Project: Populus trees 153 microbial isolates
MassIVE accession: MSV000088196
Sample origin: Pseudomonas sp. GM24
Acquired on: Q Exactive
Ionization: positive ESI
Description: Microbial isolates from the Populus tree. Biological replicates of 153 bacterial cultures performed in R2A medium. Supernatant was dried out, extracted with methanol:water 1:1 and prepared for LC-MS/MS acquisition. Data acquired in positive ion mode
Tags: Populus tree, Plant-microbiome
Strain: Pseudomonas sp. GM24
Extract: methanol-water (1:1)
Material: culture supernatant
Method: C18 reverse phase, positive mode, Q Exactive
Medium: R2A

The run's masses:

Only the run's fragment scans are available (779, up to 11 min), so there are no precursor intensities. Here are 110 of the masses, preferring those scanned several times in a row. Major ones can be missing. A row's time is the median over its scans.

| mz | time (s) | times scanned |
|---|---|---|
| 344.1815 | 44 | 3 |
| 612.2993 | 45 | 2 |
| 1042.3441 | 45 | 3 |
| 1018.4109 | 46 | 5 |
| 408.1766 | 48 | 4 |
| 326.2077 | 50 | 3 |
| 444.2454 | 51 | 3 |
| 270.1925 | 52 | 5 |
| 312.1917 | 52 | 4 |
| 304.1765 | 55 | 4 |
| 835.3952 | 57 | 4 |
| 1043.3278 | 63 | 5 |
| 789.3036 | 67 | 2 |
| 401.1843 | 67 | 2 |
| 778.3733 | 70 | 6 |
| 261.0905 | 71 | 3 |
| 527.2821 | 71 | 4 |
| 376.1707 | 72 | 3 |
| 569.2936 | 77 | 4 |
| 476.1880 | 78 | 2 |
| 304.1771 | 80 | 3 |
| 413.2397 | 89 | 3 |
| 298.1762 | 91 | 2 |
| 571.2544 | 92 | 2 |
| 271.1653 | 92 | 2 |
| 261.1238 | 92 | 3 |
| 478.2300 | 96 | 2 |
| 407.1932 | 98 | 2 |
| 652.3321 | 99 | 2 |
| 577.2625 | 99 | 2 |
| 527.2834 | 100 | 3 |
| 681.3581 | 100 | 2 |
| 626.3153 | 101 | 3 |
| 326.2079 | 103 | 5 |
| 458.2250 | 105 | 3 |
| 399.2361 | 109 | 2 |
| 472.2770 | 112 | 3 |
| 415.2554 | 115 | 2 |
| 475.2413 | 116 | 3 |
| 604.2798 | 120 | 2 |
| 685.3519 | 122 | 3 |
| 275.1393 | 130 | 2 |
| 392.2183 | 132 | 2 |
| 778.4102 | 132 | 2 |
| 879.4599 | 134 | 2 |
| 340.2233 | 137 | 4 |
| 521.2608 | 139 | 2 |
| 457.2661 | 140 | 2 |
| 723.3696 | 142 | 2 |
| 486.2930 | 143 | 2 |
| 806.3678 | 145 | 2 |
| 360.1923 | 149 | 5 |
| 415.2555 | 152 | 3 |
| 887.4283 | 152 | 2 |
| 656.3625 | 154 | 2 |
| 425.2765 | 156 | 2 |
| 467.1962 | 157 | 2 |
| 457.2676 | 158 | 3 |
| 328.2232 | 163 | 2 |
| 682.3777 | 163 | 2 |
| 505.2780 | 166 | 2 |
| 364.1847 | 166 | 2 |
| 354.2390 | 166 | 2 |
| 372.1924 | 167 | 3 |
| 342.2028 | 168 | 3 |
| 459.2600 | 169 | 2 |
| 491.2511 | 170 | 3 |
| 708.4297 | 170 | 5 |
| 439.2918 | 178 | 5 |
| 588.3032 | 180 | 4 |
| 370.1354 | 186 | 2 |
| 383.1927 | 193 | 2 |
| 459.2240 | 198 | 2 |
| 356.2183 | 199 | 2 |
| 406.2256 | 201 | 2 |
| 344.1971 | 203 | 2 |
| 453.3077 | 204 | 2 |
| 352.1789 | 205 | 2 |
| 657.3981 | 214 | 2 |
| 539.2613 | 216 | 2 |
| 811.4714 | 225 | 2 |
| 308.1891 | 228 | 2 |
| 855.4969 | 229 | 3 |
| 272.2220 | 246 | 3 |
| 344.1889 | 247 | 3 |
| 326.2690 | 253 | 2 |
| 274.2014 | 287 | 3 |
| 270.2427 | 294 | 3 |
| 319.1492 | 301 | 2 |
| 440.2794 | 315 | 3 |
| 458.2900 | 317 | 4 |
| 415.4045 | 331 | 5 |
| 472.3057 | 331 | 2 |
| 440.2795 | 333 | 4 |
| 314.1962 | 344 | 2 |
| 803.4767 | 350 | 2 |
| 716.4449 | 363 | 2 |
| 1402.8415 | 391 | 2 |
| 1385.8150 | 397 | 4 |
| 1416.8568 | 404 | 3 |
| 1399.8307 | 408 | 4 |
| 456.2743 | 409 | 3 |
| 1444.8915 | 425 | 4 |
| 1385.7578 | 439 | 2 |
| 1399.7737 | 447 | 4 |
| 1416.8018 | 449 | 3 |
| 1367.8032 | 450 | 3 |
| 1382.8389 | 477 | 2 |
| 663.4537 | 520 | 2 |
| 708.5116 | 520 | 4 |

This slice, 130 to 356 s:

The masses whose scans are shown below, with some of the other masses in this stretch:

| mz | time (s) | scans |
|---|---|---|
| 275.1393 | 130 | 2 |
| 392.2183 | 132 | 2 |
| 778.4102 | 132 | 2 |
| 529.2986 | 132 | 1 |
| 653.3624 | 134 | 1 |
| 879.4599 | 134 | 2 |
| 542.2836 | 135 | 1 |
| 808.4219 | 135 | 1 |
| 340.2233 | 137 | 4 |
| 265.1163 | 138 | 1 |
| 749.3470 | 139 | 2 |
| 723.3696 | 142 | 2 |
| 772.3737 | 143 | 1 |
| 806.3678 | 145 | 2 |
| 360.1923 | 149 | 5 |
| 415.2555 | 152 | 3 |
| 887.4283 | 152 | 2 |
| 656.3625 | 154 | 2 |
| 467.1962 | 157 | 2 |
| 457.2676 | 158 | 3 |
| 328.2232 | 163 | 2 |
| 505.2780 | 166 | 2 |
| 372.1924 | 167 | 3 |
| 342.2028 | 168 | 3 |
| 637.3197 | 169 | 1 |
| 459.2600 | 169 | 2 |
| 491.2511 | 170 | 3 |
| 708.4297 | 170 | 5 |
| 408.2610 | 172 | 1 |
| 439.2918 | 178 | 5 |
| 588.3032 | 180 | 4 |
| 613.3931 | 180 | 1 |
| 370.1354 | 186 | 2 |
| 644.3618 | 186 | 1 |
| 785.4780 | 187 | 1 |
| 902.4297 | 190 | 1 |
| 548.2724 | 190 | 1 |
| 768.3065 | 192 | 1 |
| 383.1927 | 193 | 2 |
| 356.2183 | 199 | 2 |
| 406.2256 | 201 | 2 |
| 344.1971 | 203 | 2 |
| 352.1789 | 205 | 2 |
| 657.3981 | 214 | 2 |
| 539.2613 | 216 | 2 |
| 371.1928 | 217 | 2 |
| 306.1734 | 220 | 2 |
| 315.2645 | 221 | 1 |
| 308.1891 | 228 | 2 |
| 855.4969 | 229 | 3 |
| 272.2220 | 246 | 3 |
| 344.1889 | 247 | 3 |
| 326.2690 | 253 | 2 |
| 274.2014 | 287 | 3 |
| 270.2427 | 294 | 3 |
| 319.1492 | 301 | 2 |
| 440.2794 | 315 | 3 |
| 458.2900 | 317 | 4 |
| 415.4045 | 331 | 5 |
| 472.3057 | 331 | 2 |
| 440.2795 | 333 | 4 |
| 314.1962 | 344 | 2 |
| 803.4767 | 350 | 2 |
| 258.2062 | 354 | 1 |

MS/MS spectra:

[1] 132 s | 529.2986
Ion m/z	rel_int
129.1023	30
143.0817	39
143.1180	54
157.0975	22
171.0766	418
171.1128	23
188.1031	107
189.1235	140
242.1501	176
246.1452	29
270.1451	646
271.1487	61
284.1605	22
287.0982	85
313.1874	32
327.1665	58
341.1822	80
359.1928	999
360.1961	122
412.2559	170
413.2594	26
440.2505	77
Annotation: Likely formula C23H40N6O8 ([M+H]+, ion C23H41N6O8+).
Annotated peaks: 440.2505: C20H34N5O6+ loss of C3H7NO2; 412.2559: C19H34N5O5+; 359.1928: C15H27N4O6+; 341.1822: C15H25N4O5+; 327.1665: C14H23N4O5+; 287.0982: C10H15N4O6+; 270.1451: C12H20N3O4+; 242.1501: C11H20N3O3+; 189.1235: C8H17N2O3+; 188.1031: C7H14N3O3+; 171.0766: C7H11N2O3+; 143.1180: C7H15N2O+

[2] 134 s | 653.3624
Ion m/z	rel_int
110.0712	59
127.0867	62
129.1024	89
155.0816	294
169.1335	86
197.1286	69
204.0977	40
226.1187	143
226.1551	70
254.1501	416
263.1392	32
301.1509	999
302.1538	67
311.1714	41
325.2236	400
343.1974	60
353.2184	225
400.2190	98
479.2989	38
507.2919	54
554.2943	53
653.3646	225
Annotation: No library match. No formula scored well. By mass alone: 169.1335 C9H17N2O+, 155.0816 C7H11N2O2+, 129.1024 C6H13N2O+, 127.0867 C6H11N2O+, 110.0712 C5H8N3+.

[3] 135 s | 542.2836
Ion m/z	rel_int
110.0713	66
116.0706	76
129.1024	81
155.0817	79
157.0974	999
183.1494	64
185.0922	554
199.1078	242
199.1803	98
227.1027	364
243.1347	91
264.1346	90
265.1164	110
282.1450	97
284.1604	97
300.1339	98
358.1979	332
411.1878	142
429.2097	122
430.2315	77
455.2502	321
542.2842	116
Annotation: Likely formula C24H39N5O9 ([M+H]+, ion C24H40N5O9+). A better scan would help confirm this.
Annotated peaks: 542.2842: precursor; 455.2502: C21H35N4O7+ loss of C3H5NO2; 429.2097: C19H31N3O8+•; 411.1878: C18H27N4O7+; 358.1979: C16H28N3O6+; 284.1604: C13H22N3O4+; 282.1450: C13H20N3O4+; 264.1346: C13H18N3O3+; 243.1347: C11H19N2O4+; 227.1027: C10H15N2O4+; 199.1803: C11H23N2O+; 199.1078: C9H15N2O3+; 185.0922: C8H13N2O3+; 183.1494: C10H19N2O+; 157.0974: C7H13N2O2+; 155.0817: C7H11N2O2+; 129.1024: C6H13N2O+; 116.0706: C5H10NO2+; 110.0713: C5H8N3+
Ranked candidates for C24H39N5O9 [M+H]+: CC(C)CC(NC(=O)C(CCC(=O)O)NC(=O)C1CCCN1C(=O)C1CCCN1C(=O)C(N)CO)C(=O)O (in silico) (9%); CCC(C)C(NC(=O)C(CCC(=O)O)NC(=O)C1CCCN1C(=O)C1CCCN1C(=O)C(N)CO)C(=O)O (in silico) (6%); other (85%)

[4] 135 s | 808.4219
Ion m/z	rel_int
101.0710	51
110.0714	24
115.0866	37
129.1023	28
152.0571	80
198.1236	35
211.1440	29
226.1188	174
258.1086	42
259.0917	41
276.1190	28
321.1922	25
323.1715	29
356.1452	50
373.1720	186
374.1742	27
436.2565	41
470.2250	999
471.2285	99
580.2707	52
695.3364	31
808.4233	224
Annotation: Best ion formula, uncertain: C36H58N9O12+.
Annotated peaks: 808.4233: precursor; 356.1452: C15H22N3O7+; 258.1086: C10H16N3O5+; 226.1188: C10H16N3O3+; 152.0571: C5H6N5O+; 101.0710: C4H9N2O+

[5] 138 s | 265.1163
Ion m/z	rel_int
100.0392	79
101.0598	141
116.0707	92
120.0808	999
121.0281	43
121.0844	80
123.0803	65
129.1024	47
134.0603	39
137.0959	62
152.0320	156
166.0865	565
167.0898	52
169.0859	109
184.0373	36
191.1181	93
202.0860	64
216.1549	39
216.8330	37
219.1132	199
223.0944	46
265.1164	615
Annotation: Likely formula C11H18N2O4 ([M+Na]+, ion C11H18N2NaO4+). A better scan would help confirm this.
Annotated peaks: 265.1164: precursor; 223.0944: C10H16NaO4+ loss of CH2N2; 191.1181: C11H15N2O+; 169.0859: C9H13O3+ loss of C2H5N2NaO; 166.0865: C9H12NO2+ loss of C2H6NNaO2; 152.0320: C5H7NNaO3+; 137.0959: C9H13O+; 129.1024: C6H13N2O+; 123.0803: C8H11O+; 121.0281: C7H5O2+; 120.0808: C8H10N+; 116.0707: C5H10NO2+; 101.0598: C5H9O2+; 100.0392: C4H6NO2+

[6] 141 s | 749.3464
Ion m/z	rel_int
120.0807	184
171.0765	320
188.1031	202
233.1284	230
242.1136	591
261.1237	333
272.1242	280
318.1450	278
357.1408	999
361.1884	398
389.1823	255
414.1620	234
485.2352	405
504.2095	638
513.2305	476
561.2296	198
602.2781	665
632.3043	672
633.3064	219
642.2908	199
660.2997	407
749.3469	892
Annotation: Likely formula C33H48N8O12 ([M+H]+, ion C33H49N8O12+).
Annotated peaks: 749.3469: precursor; 660.2997: C30H42N7O10+ loss of C3H7NO2; 632.3043: C29H42N7O9+; 602.2781: C24H40N7O11+; 561.2296: C25H33N6O9+; 513.2305: C21H33N6O9+; 318.1450: C16H20N3O4+; 272.1242: C11H18N3O5+; 261.1237: C14H17N2O3+; 242.1136: C10H16N3O4+; 233.1284: C13H17N2O2+; 188.1031: C7H14N3O3+; 171.0765: C7H11N2O3+; 120.0807: C8H10N+

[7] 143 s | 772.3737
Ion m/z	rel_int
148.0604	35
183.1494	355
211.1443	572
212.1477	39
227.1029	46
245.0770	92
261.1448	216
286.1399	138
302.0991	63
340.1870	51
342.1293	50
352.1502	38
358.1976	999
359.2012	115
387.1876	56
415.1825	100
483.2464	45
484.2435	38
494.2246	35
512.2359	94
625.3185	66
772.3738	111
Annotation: Likely formula C33H53N7O14 ([M+H]+, ion C33H54N7O14+). Class: Polypeptides.
Annotated peaks: 772.3738: precursor; 483.2464: C22H35N4O8+; 286.1399: C12H20N3O5+; 261.1448: C11H21N2O5+; 245.0770: C9H13N2O6+; 227.1029: C10H15N2O4+; 211.1443: C11H19N2O2+; 183.1494: C10H19N2O+

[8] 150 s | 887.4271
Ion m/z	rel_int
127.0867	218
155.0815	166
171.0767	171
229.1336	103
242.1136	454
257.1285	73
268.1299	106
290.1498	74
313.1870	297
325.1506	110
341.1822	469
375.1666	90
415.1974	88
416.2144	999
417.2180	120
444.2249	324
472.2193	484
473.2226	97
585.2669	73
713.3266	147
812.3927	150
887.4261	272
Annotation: Likely formula C40H58N10O13 ([M+H]+, ion C40H59N10O13+).
Annotated peaks: 887.4261: precursor; 812.3927: C38H54N9O11+ loss of C2H5NO2; 290.1498: C15H20N3O3+; 257.1285: C15H17N2O2+; 242.1136: C10H16N3O4+; 229.1336: C14H17N2O+; 171.0767: C7H11N2O3+; 155.0815: C7H11N2O2+; 127.0867: C6H11N2O+

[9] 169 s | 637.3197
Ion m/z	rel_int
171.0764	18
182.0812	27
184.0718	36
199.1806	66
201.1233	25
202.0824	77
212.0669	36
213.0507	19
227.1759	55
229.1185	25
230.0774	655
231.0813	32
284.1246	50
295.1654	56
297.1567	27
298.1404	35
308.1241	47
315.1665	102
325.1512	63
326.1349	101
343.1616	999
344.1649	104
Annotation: Likely formula C29H44N6O10 ([M+H]+, ion C29H45N6O10+).
Annotated peaks: 326.1349: C14H20N3O6+; 325.1512: C14H21N4O5+; 308.1241: C14H18N3O5+; 295.1654: C15H23N2O4+; 284.1246: C12H18N3O5+; 230.0774: C8H12N3O5+; 227.1759: C12H23N2O2+; 202.0824: C7H12N3O4+; 199.1806: C11H23N2O+

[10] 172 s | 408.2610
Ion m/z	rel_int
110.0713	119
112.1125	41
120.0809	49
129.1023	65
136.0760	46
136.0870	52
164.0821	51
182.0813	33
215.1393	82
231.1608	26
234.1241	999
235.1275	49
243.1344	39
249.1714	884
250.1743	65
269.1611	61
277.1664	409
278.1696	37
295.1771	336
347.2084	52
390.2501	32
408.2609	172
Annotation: Likely formula C20H33N5O4 ([M+H]+, ion C20H34N5O4+).
Annotated peaks: 408.2609: precursor; 347.2084: C18H27N4O3+ loss of C2H7NO; 295.1771: C14H23N4O3+; 277.1664: C14H21N4O2+; 269.1611: C12H21N4O3+; 249.1714: C13H21N4O+; 234.1241: C12H16N3O2+; 215.1393: C10H19N2O3+; 164.0821: C8H10N3O+; 136.0870: C7H10N3+; 136.0760: C8H10NO+; 129.1023: C6H13N2O+; 120.0809: C8H10N+; 112.1125: C7H14N+; 110.0713: C5H8N3+

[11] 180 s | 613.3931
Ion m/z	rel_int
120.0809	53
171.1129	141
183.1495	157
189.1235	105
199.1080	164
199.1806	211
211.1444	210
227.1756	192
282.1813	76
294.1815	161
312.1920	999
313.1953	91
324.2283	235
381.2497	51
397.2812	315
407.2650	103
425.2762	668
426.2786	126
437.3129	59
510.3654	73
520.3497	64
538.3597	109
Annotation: Likely formula C29H52N6O8 ([M+H]+, ion C29H53N6O8+). A better scan would help confirm this.
Annotated peaks: 538.3597: C27H48N5O6+ loss of C2H5NO2; 520.3497: C27H46N5O5+ loss of C2H7NO3; 510.3654: C26H48N5O5+; 425.2762: C21H37N4O5+; 324.2283: C17H30N3O3+; 312.1920: C15H26N3O4+; 294.1815: C15H24N3O3+; 282.1813: C14H24N3O3+; 227.1756: C12H23N2O2+; 211.1444: C11H19N2O2+; 199.1806: C11H23N2O+; 199.1080: C9H15N2O3+; 189.1235: C8H17N2O3+; 183.1495: C10H19N2O+; 171.1129: C8H15N2O2+; 120.0809: C8H10N+

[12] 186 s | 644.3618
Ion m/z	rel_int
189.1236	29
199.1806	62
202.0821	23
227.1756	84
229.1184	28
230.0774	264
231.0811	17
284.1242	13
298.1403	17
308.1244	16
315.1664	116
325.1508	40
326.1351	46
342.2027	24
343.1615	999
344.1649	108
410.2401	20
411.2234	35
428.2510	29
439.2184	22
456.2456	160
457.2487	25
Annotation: Likely formula C28H49N7O10 ([M+H]+, ion C28H50N7O10+).
Annotated peaks: 456.2456: C20H34N5O7+; 230.0774: C8H12N3O5+; 227.1756: C12H23N2O2+; 199.1806: C11H23N2O+

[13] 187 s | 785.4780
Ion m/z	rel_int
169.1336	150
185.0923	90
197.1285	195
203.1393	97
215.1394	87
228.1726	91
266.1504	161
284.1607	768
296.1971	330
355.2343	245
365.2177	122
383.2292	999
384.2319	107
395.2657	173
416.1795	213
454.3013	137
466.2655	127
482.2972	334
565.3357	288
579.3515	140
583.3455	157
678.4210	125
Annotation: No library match. No formula scored well. By mass alone: 169.1336 C9H17N2O+.

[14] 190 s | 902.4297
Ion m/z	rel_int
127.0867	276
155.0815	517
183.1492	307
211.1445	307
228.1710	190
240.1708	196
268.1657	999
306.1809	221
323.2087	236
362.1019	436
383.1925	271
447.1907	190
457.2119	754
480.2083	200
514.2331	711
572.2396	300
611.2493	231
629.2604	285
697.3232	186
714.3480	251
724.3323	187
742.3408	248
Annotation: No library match. No formula scored well. By mass alone: 155.0815 C7H11N2O2+, 127.0867 C6H11N2O+.

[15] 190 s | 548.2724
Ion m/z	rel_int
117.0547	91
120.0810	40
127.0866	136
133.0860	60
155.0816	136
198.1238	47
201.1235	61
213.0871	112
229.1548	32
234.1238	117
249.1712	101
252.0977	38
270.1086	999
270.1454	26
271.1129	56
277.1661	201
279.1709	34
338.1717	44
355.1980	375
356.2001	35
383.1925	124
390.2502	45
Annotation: Likely formula C26H37N5O8 ([M+H]+, ion C26H38N5O8+). Class: Polypeptides.
Annotated peaks: 383.1925: C17H27N4O6+; 355.1980: C16H27N4O5+; 338.1717: C16H24N3O5+; 277.1661: C14H21N4O2+; 270.1086: C11H16N3O5+; 249.1712: C13H21N4O+; 234.1238: C12H16N3O2+; 213.0871: C9H13N2O4+; 201.1235: C9H17N2O3+; 198.1238: C9H16N3O2+; 155.0816: C7H11N2O2+; 133.0860: C6H13O3+; 127.0866: C6H11N2O+; 120.0810: C8H10N+; 117.0547: C5H9O3+

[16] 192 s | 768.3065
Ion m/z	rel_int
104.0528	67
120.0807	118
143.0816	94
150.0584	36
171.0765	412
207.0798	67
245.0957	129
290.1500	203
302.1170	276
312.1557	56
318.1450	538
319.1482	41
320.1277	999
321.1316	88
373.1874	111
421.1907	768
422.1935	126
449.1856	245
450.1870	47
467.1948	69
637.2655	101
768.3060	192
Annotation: Likely formula C33H49N7O10S2 ([M+H]+, ion C33H50N7O10S2+).
Annotated peaks: 768.3060: precursor; 290.1500: C15H20N3O3+; 171.0765: C7H11N2O3+; 143.0816: C6H11N2O2+; 120.0807: C8H10N+; 104.0528: C4H10NS+
Ranked candidates for C33H49N7O10S2 [M+H]+: CSCCC(N)C(=O)N1CC(O)CC1C(=O)NCC(=O)NC(Cc1ccccc1)C(=O)N1CC(O)CC1C(=O)NCC(=O)NC(CCSC)C(=O)O (in silico) (13%); other (87%)

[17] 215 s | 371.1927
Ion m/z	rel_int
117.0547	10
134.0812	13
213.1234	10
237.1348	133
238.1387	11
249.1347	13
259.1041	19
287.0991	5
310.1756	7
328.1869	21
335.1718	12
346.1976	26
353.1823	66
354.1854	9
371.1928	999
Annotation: Likely formula C16H26N4O6 ([M+H]+, ion C16H27N4O6+).
Annotated peaks: 371.1928: precursor; 353.1823: C16H25N4O5+ loss of H2O; 335.1718: C16H23N4O4+ loss of 2 H2O; 328.1869: C15H26N3O5+ loss of HNCO; 310.1756: C15H24N3O4+ loss of CH3NO2; 259.1041: C9H15N4O5+; 249.1347: C12H17N4O2+; 237.1348: C11H17N4O2+; 213.1234: C10H17N2O3+; 134.0812: C5H12NO3+; 117.0547: C5H9O3+

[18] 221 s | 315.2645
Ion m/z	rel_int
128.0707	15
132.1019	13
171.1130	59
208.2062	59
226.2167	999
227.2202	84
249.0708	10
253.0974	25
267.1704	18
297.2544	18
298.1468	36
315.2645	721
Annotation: Best ion formula, uncertain: C17H35N2O3+.
Annotated peaks: 315.2645: precursor; 226.2167: C14H28NO+ loss of C3H7NO2; 208.2062: C14H26N+; 171.1130: C8H15N2O2+

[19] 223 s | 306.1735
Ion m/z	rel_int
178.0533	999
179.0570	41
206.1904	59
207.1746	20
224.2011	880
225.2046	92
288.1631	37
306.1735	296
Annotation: Best ion formula, uncertain: C14H28NO4S+.
Annotated peaks: 306.1735: precursor; 224.2011: C14H26NO+ loss of H2O3S; 206.1904: C14H24N+; 178.0533: C6H12NO3S+

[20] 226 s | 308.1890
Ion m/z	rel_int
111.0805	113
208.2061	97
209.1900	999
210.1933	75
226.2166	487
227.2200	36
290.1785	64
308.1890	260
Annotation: Likely formula C14H29NO4S ([M+H]+, ion C14H30NO4S+).
Annotated peaks: 308.1890: precursor; 290.1785: C14H28NO3S+ loss of H2O; 226.2166: C14H28NO+ loss of H2O3S; 209.1900: C14H25O+; 208.2061: C14H26N+; 111.0805: C7H11O+

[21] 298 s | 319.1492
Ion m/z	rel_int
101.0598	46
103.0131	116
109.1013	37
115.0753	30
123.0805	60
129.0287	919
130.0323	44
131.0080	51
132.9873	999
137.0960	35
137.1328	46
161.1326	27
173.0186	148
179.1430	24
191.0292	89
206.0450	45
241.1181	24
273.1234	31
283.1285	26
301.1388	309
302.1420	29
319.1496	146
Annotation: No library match. No formula scored well. Losses from the precursor: H2O to 301.1388. By mass alone: 123.0805 C8H11O+.

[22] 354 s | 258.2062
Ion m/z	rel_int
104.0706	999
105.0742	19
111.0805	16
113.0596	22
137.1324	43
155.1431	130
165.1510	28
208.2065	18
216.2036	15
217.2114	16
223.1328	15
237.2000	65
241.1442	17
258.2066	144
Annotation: Likely formula C14H27NO3 ([M+H]+, ion C14H28NO3+).
Annotated peaks: 258.2066: precursor; 155.1431: C10H19O+; 137.1324: C10H17+; 104.0706: C4H10NO2+

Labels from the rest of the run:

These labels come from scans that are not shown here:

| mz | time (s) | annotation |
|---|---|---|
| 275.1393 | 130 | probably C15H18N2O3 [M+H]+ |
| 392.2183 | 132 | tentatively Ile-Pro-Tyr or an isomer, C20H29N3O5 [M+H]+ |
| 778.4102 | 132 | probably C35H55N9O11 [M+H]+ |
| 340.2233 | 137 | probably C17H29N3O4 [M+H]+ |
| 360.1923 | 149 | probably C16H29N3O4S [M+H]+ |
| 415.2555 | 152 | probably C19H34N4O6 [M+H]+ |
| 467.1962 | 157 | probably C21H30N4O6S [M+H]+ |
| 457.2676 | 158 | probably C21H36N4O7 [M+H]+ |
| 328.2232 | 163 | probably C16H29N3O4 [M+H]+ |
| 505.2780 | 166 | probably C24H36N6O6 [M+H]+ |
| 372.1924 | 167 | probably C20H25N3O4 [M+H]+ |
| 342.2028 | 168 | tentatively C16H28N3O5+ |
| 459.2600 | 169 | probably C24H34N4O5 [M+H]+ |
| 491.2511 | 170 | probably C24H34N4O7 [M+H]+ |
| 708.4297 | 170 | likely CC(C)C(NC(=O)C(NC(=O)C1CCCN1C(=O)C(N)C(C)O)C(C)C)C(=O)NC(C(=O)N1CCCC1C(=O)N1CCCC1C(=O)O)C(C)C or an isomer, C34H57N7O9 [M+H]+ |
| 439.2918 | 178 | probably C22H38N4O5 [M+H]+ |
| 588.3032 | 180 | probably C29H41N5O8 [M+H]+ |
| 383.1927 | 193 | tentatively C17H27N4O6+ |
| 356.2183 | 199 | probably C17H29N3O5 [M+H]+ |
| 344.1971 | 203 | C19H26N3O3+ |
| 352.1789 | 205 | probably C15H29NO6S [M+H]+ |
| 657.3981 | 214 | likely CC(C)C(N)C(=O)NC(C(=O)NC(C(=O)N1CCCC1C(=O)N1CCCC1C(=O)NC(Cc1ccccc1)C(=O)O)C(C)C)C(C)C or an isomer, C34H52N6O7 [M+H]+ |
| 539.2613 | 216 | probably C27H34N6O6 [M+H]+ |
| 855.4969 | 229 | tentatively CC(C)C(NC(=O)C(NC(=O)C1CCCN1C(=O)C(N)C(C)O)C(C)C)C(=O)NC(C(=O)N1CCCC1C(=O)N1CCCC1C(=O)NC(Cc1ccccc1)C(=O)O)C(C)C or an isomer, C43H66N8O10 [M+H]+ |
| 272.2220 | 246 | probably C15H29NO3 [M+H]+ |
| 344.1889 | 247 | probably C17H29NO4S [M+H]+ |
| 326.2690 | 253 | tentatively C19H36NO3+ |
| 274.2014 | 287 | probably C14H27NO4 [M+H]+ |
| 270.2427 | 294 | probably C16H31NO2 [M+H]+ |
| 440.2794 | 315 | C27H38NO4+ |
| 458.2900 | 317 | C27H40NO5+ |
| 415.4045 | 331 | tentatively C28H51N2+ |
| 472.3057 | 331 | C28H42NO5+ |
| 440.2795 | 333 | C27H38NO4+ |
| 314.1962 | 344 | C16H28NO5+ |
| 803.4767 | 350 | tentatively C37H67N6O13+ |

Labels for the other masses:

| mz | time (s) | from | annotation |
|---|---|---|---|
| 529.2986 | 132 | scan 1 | probably C23H40N6O8 [M+H]+ |
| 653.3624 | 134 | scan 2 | unassigned |
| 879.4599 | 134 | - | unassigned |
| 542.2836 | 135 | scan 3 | probably C24H39N5O9 [M+H]+ |
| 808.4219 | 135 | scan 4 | tentatively C36H58N9O12+ |
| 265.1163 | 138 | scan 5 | probably C11H18N2O4 [M+Na]+ |
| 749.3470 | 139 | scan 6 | probably C33H48N8O12 [M+H]+ |
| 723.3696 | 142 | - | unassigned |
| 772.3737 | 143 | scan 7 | probably C33H53N7O14 [M+H]+ |
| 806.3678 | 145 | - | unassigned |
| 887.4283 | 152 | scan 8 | probably C40H58N10O13 [M+H]+ |
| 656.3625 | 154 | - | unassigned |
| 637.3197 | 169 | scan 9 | probably C29H44N6O10 [M+H]+ |
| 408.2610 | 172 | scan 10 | probably C20H33N5O4 [M+H]+ |
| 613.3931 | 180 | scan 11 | probably C29H52N6O8 [M+H]+ |
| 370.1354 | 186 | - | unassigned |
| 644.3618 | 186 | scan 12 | probably C28H49N7O10 [M+H]+ |
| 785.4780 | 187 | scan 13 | unassigned |
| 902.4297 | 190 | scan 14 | unassigned |
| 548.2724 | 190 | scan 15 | probably C26H37N5O8 [M+H]+ |
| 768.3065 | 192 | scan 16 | probably C33H49N7O10S2 [M+H]+ |
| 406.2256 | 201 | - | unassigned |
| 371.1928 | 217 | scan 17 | probably C16H26N4O6 [M+H]+ |
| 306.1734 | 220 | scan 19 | tentatively C14H28NO4S+ |
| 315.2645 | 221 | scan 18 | tentatively C17H35N2O3+ |
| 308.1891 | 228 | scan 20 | probably C14H29NO4S [M+H]+ |
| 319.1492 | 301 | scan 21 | unassigned |
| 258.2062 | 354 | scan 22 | probably C14H27NO3 [M+H]+ |